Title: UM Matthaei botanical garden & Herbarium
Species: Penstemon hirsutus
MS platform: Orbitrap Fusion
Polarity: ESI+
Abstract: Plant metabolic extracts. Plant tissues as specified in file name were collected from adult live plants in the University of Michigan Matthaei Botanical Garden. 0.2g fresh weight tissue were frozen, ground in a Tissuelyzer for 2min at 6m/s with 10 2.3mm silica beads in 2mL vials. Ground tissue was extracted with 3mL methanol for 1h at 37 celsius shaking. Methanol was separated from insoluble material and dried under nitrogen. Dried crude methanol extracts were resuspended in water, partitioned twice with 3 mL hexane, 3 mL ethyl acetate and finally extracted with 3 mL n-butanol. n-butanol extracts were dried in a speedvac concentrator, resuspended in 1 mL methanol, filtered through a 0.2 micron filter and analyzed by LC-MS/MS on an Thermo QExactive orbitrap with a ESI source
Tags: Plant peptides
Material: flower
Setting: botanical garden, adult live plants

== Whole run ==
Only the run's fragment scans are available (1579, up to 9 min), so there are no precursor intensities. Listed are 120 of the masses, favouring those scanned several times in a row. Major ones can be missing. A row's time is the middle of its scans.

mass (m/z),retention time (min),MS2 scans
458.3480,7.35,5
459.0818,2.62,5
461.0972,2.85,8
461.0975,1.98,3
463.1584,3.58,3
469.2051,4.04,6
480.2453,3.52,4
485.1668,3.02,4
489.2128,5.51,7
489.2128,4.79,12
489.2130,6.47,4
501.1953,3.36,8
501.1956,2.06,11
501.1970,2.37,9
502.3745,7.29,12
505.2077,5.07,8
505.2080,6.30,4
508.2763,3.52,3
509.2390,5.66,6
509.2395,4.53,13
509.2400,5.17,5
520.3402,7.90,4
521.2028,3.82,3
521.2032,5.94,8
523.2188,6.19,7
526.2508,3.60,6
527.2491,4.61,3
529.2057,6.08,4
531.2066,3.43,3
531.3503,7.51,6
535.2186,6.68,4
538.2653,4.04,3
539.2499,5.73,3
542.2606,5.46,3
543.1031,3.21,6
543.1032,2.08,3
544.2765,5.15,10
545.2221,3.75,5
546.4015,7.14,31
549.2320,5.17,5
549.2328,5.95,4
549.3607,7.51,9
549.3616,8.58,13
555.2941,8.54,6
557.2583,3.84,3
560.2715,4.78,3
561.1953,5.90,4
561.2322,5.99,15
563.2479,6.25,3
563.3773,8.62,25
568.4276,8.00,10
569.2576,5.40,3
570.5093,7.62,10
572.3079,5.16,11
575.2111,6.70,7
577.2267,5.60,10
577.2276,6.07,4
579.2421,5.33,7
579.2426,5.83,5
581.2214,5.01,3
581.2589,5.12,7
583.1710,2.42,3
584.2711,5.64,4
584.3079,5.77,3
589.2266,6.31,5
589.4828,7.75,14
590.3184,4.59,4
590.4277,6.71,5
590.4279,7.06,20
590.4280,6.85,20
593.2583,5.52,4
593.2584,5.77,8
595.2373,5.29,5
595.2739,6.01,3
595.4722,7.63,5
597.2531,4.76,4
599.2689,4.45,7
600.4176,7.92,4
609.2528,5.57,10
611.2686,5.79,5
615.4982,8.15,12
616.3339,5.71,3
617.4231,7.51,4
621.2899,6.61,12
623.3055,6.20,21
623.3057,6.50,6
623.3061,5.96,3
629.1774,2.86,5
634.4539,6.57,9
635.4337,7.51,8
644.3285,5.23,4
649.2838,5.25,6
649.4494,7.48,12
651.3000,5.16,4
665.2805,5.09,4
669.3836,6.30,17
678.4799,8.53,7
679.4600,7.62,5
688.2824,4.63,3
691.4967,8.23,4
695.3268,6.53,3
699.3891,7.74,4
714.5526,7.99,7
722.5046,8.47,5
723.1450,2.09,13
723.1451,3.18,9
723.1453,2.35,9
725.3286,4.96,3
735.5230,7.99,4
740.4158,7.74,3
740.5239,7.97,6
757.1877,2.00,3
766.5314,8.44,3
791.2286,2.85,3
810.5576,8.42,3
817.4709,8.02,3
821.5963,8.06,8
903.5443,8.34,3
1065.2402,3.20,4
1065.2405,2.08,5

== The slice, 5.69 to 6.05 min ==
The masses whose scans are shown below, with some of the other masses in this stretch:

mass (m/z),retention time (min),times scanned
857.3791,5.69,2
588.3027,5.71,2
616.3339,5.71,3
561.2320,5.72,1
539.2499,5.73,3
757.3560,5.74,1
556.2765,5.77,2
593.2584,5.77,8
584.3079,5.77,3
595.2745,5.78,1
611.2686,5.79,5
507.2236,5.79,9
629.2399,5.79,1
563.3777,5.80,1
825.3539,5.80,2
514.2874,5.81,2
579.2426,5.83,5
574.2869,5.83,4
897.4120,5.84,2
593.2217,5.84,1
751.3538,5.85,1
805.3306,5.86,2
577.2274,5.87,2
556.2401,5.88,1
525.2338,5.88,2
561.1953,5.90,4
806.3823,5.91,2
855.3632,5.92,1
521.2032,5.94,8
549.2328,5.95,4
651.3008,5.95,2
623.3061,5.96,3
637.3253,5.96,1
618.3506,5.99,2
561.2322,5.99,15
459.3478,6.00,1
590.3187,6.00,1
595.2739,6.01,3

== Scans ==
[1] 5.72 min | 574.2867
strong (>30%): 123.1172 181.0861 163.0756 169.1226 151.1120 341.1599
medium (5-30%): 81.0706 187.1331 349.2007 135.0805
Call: Likely formula C27H40O12 ([M+NH4]+, ion C27H44NO12+). (p = 0.98).
Peaks:
- 81.0706 = C6H9+
- 123.1172 = C9H15+
- 135.0805 = C9H11O+
- 151.1120 = C10H15O+
- 163.0756 = C10H11O2+
- 169.1226 = C10H17O2+
- 181.0861 = C10H13O3+
- 187.1331 = C10H19O3+
- 341.1599 = C17H25O7+
- 349.2007 = C20H29O5+

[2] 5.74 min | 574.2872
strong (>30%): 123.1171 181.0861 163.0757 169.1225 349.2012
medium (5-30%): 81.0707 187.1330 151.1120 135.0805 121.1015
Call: Likely formula C27H40O12 ([M+NH4]+, ion C27H44NO12+). (p = 0.99).
Peaks:
- 81.0707 = C6H9+
- 121.1015 = C9H13+
- 123.1171 = C9H15+
- 135.0805 = C9H11O+
- 151.1120 = C10H15O+
- 163.0757 = C10H11O2+
- 169.1225 = C10H17O2+
- 181.0861 = C10H13O3+
- 187.1330 = C10H19O3+
- 349.2012 = C20H29O5+

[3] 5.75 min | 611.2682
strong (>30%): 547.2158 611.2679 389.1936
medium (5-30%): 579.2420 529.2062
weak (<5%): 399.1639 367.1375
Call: Likely formula C28H44O13 ([M+Na]+, ion C28H44NaO13+). (p = 0.80).
Peaks:
- 389.1936 = C20H30NaO6+
- 579.2420 = C27H40NaO12+ (loss of CH4O)
- 611.2679 = C28H44NaO13+ (precursor)

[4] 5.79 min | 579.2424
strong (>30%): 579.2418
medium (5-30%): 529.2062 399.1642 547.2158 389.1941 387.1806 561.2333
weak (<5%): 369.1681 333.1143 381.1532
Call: Appears at about the same time as scan 1, and together they fit one molecule, C27H40O12, as [M+NH4]+ there and [M+Na]+ here. The ion is then C27H40NaO12+.
Peaks:
- 369.1681 = C20H26NaO5+
- 389.1941 = C20H30NaO6+ (loss of C7H10O6)
- 547.2158 = C26H36NaO11+ (loss of CH4O)
- 561.2333 = C27H38NaO11+ (loss of H2O)
- 579.2418 = C27H40NaO12+ (precursor)

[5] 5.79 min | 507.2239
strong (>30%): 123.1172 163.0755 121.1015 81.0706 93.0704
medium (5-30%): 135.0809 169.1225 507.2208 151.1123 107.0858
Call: Ion formula probably C26H35O10+. (p = 0.82).
Peaks:
- 81.0706 = C6H9+
- 93.0704 = C7H9+
- 107.0858 = C8H11+
- 121.1015 = C9H13+
- 123.1172 = C9H15+
- 135.0809 = C9H11O+
- 151.1123 = C10H15O+
- 163.0755 = C10H11O2+
- 169.1225 = C10H17O2+
- 507.2208 = C26H35O10+ (precursor)

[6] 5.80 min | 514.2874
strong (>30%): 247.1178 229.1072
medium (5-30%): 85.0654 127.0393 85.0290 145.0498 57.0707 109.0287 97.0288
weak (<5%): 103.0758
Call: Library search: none. Tentative formulas, best first: C22H44NO12+ 0.33. Fragments with one fitting formula: 127.0393 C6H7O3+, 109.0287 C6H5O2+, 97.0288 C5H5O2+, 85.0654 C5H9O+, 85.0290 C4H5O2+, 57.0707 C4H9+.

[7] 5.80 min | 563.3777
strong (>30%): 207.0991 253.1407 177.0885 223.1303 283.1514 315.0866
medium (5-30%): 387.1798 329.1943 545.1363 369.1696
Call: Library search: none. Tentative formulas, best first: C27H56NaO10+ 0.10.

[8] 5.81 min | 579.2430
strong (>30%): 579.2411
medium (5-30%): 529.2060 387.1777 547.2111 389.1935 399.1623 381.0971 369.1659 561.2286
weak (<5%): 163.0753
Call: Elutes with scan 1, and together they fit one molecule, C27H40O12, as [M+NH4]+ there and [M+Na]+ here. That would make the ion C27H40NaO12+.
Peaks:
- 163.0753 = C10H11O2+
- 387.1777 = C20H28NaO6+ (loss of C7H12O6)
- 389.1935 = C20H30NaO6+ (loss of C7H10O6)
- 399.1623 = C17H28NaO9+ (loss of C10H12O3)
- 579.2411 = C27H40NaO12+ (precursor)

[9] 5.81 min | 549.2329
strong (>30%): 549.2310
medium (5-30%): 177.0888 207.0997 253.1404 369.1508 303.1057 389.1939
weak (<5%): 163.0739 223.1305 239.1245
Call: Ion formula C28H37O11+; adduct and structure open. A better scan would help confirm this.

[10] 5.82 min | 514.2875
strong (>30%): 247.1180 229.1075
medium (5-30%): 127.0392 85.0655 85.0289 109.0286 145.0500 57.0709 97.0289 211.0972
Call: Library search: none. Tentative formulas, best first: C22H44NO12+ 0.29. Fragments with one fitting formula: 127.0392 C6H7O3+, 109.0286 C6H5O2+, 97.0289 C5H5O2+, 85.0655 C5H9O+, 85.0289 C4H5O2+.

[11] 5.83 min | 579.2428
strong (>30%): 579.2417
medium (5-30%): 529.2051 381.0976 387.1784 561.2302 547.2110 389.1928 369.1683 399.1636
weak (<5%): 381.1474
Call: Comes out with scan 1, and the two masses fit one molecule, C27H40O12, as [M+NH4]+ there and [M+Na]+ here. So this ion is probably C27H40NaO12+.
Peaks:
- 369.1683 = C20H26NaO5+
- 387.1784 = C20H28NaO6+ (loss of C7H12O6)
- 389.1928 = C20H30NaO6+ (loss of C7H10O6)
- 399.1636 = C17H28NaO9+ (loss of C10H12O3)
- 561.2302 = C27H38NaO11+ (loss of H2O)
- 579.2417 = C27H40NaO12+ (precursor)

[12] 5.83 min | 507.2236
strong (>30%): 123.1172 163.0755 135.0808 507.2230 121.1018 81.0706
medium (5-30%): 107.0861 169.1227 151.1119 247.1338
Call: Ion formula probably C26H35O10+. (p = 0.82).
Peaks:
- 81.0706 = C6H9+
- 107.0861 = C8H11+
- 121.1018 = C9H13+
- 123.1172 = C9H15+
- 135.0808 = C9H11O+
- 151.1119 = C10H15O+
- 163.0755 = C10H11O2+
- 169.1227 = C10H17O2+
- 247.1338 = C15H19O3+
- 507.2230 = C26H35O10+ (precursor)

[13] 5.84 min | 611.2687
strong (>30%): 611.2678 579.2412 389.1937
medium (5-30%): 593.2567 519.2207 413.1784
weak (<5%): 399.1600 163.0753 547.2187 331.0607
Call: Likely formula C28H44O13 ([M+Na]+, ion C28H44NaO13+). A better scan would help confirm this. (p = 0.74).
Peaks:
- 163.0753 = C10H11O2+
- 331.0607 = C20H11O5+
- 389.1937 = C20H30NaO6+
- 413.1784 = C18H30NaO9+ (loss of C10H14O4)
- 519.2207 = C25H36NaO10+ (loss of C3H8O3)
- 579.2412 = C27H40NaO12+ (loss of CH4O)
- 593.2567 = C28H42NaO12+ (loss of H2O)
- 611.2678 = C28H44NaO13+ (precursor)

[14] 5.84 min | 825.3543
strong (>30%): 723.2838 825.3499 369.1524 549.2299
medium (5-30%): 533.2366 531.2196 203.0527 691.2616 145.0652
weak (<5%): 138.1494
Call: Likely formula C38H58O18 ([M+Na]+, ion C38H58NaO18+). (p = 0.78).
Peaks:
- 145.0652 = C10H9O+
- 203.0527 = C6H12NaO6+
- 369.1524 = C16H26NaO8+
- 531.2196 = C26H36NaO10+
- 549.2299 = C26H38NaO11+
- 691.2616 = C32H44NaO15+ (loss of C6H14O3)
- 825.3499 = C38H58NaO18+ (precursor)

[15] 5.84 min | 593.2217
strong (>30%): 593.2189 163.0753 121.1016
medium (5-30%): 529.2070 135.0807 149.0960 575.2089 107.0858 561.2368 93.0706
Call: Ion formula probably C27H38NaO13+. This ion alone may not settle the call. (p = 0.65).
Peaks:
- 93.0706 = C7H9+
- 107.0858 = C8H11+
- 121.1016 = C9H13+
- 135.0807 = C9H11O+
- 149.0960 = C10H13O+
- 163.0753 = C10H11O2+
- 529.2070 = C26H34NaO10+ (loss of CH2O2 + H2O)
- 575.2089 = C27H36NaO12+ (loss of H2O)
- 593.2189 = C27H38NaO13+ (precursor)

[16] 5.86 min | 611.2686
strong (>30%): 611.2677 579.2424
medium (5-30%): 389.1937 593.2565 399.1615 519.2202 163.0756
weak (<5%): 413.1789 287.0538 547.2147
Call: Likely formula C28H44O13 ([M+Na]+, ion C28H44NaO13+). A better scan would help confirm this. (p = 0.73).
Peaks:
- 163.0756 = C10H11O2+
- 287.0538 = C13H12NaO6+
- 389.1937 = C20H30NaO6+
- 399.1615 = C17H28NaO9+
- 413.1789 = C18H30NaO9+ (loss of C10H14O4)
- 519.2202 = C25H36NaO10+ (loss of C3H8O3)
- 579.2424 = C27H40NaO12+ (loss of CH4O)
- 593.2565 = C28H42NaO12+ (loss of H2O)
- 611.2677 = C28H44NaO13+ (precursor)

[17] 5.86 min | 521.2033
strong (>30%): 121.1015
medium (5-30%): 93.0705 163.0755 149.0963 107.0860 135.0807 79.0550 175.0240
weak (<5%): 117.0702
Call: Ion formula probably C26H33O11+. (p = 0.80).
Peaks:
- 79.0550 = C6H7+
- 93.0705 = C7H9+
- 107.0860 = C8H11+
- 117.0702 = C9H9+
- 121.1015 = C9H13+
- 135.0807 = C9H11O+
- 149.0963 = C10H13O+
- 163.0755 = C10H11O2+
- 175.0240 = C6H7O6+

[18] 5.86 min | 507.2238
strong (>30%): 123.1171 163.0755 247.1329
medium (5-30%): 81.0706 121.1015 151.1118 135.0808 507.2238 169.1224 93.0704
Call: Ion formula probably C26H35O10+. (p = 0.82).
Peaks:
- 81.0706 = C6H9+
- 93.0704 = C7H9+
- 121.1015 = C9H13+
- 123.1171 = C9H15+
- 135.0808 = C9H11O+
- 151.1118 = C10H15O+
- 163.0755 = C10H11O2+
- 169.1224 = C10H17O2+
- 247.1329 = C15H19O3+
- 507.2238 = C26H35O10+ (precursor)

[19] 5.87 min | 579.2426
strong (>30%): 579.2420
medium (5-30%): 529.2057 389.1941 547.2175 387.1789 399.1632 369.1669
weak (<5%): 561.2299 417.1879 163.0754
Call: Elutes with scan 1, and together they fit one molecule, C27H40O12, as [M+NH4]+ there and [M+Na]+ here. So this ion is probably C27H40NaO12+.
Peaks:
- 163.0754 = C10H11O2+
- 369.1669 = C20H26NaO5+
- 387.1789 = C20H28NaO6+ (loss of C7H12O6)
- 389.1941 = C20H30NaO6+ (loss of C7H10O6)
- 399.1632 = C17H28NaO9+ (loss of C10H12O3)
- 417.1879 = C21H30NaO7+ (loss of C6H10O5)
- 547.2175 = C26H36NaO11+ (loss of CH4O)
- 561.2299 = C27H38NaO11+ (loss of H2O)
- 579.2420 = C27H40NaO12+ (precursor)

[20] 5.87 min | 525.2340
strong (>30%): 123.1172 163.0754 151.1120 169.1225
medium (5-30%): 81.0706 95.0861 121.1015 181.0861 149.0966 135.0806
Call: Likely formula C26H36O11 ([M+H]+, ion C26H37O11+). (p = 0.80).
Peaks:
- 81.0706 = C6H9+
- 95.0861 = C7H11+
- 121.1015 = C9H13+
- 123.1172 = C9H15+
- 135.0806 = C9H11O+
- 149.0966 = C10H13O+
- 151.1120 = C10H15O+
- 163.0754 = C10H11O2+
- 169.1225 = C10H17O2+
- 181.0861 = C10H13O3+

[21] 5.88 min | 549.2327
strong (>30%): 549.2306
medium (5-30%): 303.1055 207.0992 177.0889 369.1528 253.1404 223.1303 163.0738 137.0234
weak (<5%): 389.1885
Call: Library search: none. Formula: undetermined.

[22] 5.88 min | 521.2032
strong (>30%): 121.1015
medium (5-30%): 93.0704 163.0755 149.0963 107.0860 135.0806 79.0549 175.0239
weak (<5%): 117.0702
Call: Ion formula probably C26H33O11+. (p = 0.80).
Peaks:
- 79.0549 = C6H7+
- 93.0704 = C7H9+
- 107.0860 = C8H11+
- 117.0702 = C9H9+
- 121.1015 = C9H13+
- 135.0806 = C9H11O+
- 149.0963 = C10H13O+
- 163.0755 = C10H11O2+
- 175.0239 = C6H7O6+

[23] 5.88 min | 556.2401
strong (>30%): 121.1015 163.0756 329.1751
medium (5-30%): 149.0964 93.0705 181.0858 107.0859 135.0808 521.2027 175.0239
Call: Ion formula probably C26H38NO12+. (p = 0.69).
Peaks:
- 93.0705 = C7H9+
- 107.0859 = C8H11+
- 121.1015 = C9H13+
- 135.0808 = C9H11O+
- 149.0964 = C10H13O+
- 163.0756 = C10H11O2+
- 175.0239 = C6H7O6+
- 181.0858 = C10H13O3+
- 329.1751 = C20H25O4+
- 521.2027 = C26H33O11+ (loss of H2O + NH3)
Ranked candidates for C26H34O12 [M+NH4]+:
- 29% cypellocarpin B, CC1(O)CC(=O)c2c(O)cc(OC3OC(COC(=O)C4=CCC(C(C)(C)O)CC4)C(O)C(O)C3O)cc2O1
- 71% other

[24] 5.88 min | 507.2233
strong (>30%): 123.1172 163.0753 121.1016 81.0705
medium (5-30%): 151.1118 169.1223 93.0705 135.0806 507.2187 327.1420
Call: Ion formula probably C26H35O10+. (p = 0.82).
Peaks:
- 81.0705 = C6H9+
- 93.0705 = C7H9+
- 121.1016 = C9H13+
- 123.1172 = C9H15+
- 135.0806 = C9H11O+
- 151.1118 = C10H15O+
- 163.0753 = C10H11O2+
- 169.1223 = C10H17O2+
- 507.2187 = C26H35O10+ (precursor)

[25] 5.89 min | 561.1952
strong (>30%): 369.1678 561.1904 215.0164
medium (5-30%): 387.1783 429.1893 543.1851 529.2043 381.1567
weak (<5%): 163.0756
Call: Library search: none. Tentative formulas, best first: C26H34NaO12+ 0.73. If right, neutral C26H34O12, [M+Na]+. If C26H34NaO12+: assigned product ions: 543.1851 C26H32NaO11+, 429.1893 C22H30NaO7+, 387.1783 C20H28NaO6+, 381.1567 C19H25O8+, 369.1678 C20H26NaO5+, 215.0164 C6H8NaO7+, 163.0756 C10H11O2+.

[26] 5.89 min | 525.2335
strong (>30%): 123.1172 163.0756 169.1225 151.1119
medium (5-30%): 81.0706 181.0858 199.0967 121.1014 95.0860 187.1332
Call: Likely formula C26H36O11 ([M+H]+, ion C26H37O11+). (p = 0.80).
Peaks:
- 81.0706 = C6H9+
- 95.0860 = C7H11+
- 121.1014 = C9H13+
- 123.1172 = C9H15+
- 151.1119 = C10H15O+
- 163.0756 = C10H11O2+
- 169.1225 = C10H17O2+
- 181.0858 = C10H13O3+
- 187.1332 = C10H19O3+
- 199.0967 = C10H15O4+

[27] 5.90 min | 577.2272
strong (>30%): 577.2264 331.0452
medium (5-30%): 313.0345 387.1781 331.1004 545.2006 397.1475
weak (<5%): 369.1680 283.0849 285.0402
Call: Likely formula C27H38O12 ([M+Na]+, ion C27H38NaO12+). A better scan would help confirm this. (p = 0.88).
Peaks:
- 285.0402 = C15H9O6+
- 313.0345 = C16H9O7+
- 331.1004 = C12H20NaO9+
- 369.1680 = C20H26NaO5+
- 387.1781 = C20H28NaO6+ (loss of C7H10O6)
- 397.1475 = C17H26NaO9+ (loss of C10H12O3)
- 545.2006 = C26H34NaO11+ (loss of CH4O)
- 577.2264 = C27H38NaO12+ (precursor)

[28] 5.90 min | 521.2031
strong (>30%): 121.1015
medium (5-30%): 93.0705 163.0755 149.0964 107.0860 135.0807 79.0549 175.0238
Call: Ion formula probably C26H33O11+. (p = 0.80).
Peaks:
- 79.0549 = C6H7+
- 93.0705 = C7H9+
- 107.0860 = C8H11+
- 121.1015 = C9H13+
- 135.0807 = C9H11O+
- 149.0964 = C10H13O+
- 163.0755 = C10H11O2+
- 175.0238 = C6H7O6+

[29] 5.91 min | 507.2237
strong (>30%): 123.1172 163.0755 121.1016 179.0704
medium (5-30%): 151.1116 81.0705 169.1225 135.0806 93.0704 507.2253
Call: Ion formula probably C26H35O10+. (p = 0.82).
Peaks:
- 81.0705 = C6H9+
- 93.0704 = C7H9+
- 121.1016 = C9H13+
- 123.1172 = C9H15+
- 135.0806 = C9H11O+
- 151.1116 = C10H15O+
- 163.0755 = C10H11O2+
- 169.1225 = C10H17O2+
- 179.0704 = C10H11O3+
- 507.2253 = C26H35O10+ (precursor)

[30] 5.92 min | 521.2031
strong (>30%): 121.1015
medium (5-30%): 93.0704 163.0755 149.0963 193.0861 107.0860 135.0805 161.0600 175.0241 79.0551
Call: Ion formula probably C26H33O11+. (p = 0.80).
Peaks:
- 79.0551 = C6H7+
- 93.0704 = C7H9+
- 107.0860 = C8H11+
- 121.1015 = C9H13+
- 135.0805 = C9H11O+
- 149.0963 = C10H13O+
- 161.0600 = C10H9O2+
- 163.0755 = C10H11O2+
- 175.0241 = C6H7O6+
- 193.0861 = C11H13O3+

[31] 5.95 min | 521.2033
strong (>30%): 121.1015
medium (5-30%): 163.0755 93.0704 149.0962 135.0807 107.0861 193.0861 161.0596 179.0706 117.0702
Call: Ion formula probably C26H33O11+. (p = 0.80).
Peaks:
- 93.0704 = C7H9+
- 107.0861 = C8H11+
- 117.0702 = C9H9+
- 121.1015 = C9H13+
- 135.0807 = C9H11O+
- 149.0962 = C10H13O+
- 161.0596 = C10H9O2+
- 163.0755 = C10H11O2+
- 179.0706 = C10H11O3+
- 193.0861 = C11H13O3+

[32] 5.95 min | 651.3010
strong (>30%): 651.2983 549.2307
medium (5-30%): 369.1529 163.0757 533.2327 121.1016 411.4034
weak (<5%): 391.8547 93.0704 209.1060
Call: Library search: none. Formula: undetermined. Fragments with one fitting formula: 121.1016 C9H13+, 93.0704 C7H9+.

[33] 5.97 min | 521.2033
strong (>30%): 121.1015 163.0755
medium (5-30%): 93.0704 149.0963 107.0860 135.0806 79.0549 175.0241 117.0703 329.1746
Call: Ion formula probably C26H33O11+. (p = 0.80).
Peaks:
- 79.0549 = C6H7+
- 93.0704 = C7H9+
- 107.0860 = C8H11+
- 117.0703 = C9H9+
- 121.1015 = C9H13+
- 135.0806 = C9H11O+
- 149.0963 = C10H13O+
- 163.0755 = C10H11O2+
- 175.0241 = C6H7O6+
- 329.1746 = C20H25O4+ (loss of C6H8O7)

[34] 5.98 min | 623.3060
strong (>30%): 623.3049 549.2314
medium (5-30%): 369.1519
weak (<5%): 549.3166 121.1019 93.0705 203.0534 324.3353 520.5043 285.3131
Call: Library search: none. Formula: undetermined. Fragments with one fitting formula: 121.1019 C9H13+, 93.0705 C7H9+.

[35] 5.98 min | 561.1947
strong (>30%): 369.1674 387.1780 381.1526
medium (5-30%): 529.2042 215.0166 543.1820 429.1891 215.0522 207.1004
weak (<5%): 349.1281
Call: Likely formula C26H34O12 ([M+Na]+, ion C26H34NaO12+). (p = 0.98). Likely class: Prenol lipids.
Peaks:
- 207.1004 = C10H16NaO3+
- 215.0166 = C6H8NaO7+
- 215.0522 = C7H12NaO6+
- 369.1674 = C20H26NaO5+ (loss of C6H8O7)
- 381.1526 = C17H26NaO8+ (loss of C9H8O4)
- 387.1780 = C20H28NaO6+ (loss of C6H6O6)
- 429.1891 = C22H30NaO7+ (loss of C4H4O5)
- 543.1820 = C26H32NaO11+ (loss of H2O)

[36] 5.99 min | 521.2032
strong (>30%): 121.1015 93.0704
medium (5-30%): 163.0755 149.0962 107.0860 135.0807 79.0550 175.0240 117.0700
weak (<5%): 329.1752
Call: Ion formula probably C26H33O11+. (p = 0.80).
Peaks:
- 79.0550 = C6H7+
- 93.0704 = C7H9+
- 107.0860 = C8H11+
- 117.0700 = C9H9+
- 121.1015 = C9H13+
- 135.0807 = C9H11O+
- 149.0962 = C10H13O+
- 163.0755 = C10H11O2+
- 175.0240 = C6H7O6+
- 329.1752 = C20H25O4+ (loss of C6H8O7)

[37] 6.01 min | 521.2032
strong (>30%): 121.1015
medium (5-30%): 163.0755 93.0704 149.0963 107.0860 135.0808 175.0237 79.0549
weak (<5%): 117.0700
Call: Ion formula probably C26H33O11+. (p = 0.80).
Peaks:
- 79.0549 = C6H7+
- 93.0704 = C7H9+
- 107.0860 = C8H11+
- 117.0700 = C9H9+
- 121.1015 = C9H13+
- 135.0808 = C9H11O+
- 149.0963 = C10H13O+
- 163.0755 = C10H11O2+
- 175.0237 = C6H7O6+

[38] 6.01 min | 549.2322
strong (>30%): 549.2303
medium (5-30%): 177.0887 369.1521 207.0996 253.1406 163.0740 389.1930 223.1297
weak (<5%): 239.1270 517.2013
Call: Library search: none. Formula: undetermined.

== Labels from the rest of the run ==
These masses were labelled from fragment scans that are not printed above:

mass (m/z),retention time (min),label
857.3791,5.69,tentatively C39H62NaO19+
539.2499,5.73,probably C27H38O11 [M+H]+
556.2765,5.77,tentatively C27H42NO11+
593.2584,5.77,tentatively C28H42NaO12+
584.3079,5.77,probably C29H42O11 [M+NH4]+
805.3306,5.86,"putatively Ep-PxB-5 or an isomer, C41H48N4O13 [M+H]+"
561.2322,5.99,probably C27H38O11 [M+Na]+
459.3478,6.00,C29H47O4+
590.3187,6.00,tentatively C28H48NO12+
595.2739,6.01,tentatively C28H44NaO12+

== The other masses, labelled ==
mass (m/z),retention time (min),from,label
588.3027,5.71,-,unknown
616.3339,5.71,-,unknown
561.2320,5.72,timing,probably [M+Na]+ of the molecule that gives 539.2499 (C27H38O11)
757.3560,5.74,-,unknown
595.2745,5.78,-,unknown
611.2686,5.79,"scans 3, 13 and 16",probably C28H44O13 [M+Na]+
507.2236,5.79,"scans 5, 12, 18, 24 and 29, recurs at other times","tentatively C26H35O10+ (perhaps background, or a peak's tail)"
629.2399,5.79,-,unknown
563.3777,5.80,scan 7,unknown
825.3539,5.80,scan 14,probably C38H58O18 [M+Na]+
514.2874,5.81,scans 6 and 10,unknown
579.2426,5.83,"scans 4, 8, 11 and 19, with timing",probably [M+Na]+ of the molecule that gives 574.2869 (C27H40O12)
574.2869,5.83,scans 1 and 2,probably C27H40O12 [M+NH4]+
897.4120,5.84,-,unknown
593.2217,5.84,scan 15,tentatively C27H38NaO13+
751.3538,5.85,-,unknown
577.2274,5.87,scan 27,probably C27H38O12 [M+Na]+
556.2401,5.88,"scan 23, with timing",probably [M+NH4]+ of the molecule that gives 561.1953 (C26H34O12)
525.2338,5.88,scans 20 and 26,probably C26H36O11 [M+H]+
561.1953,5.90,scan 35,probably C26H34O12 [M+Na]+
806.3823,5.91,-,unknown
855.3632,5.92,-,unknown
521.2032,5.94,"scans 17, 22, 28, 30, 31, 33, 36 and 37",tentatively C26H33O11+
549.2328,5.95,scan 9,probably C28H37O11+
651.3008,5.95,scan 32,unknown
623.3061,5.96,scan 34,unknown
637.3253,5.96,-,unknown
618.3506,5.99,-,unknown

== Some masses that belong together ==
- At 5.73 min, 2 masses probably come from one molecule, C27H38O11: 539.2499 [M+H]+ and 561.2320 [M+Na]+.
- At 5.83 min, 2 masses probably come from one molecule, C27H40O12: 574.2869 [M+NH4]+ and 579.2426 [M+Na]+.
- At 5.90 min, 2 masses probably come from one molecule, C26H34O12: 561.1953 [M+Na]+ and 556.2401 [M+NH4]+.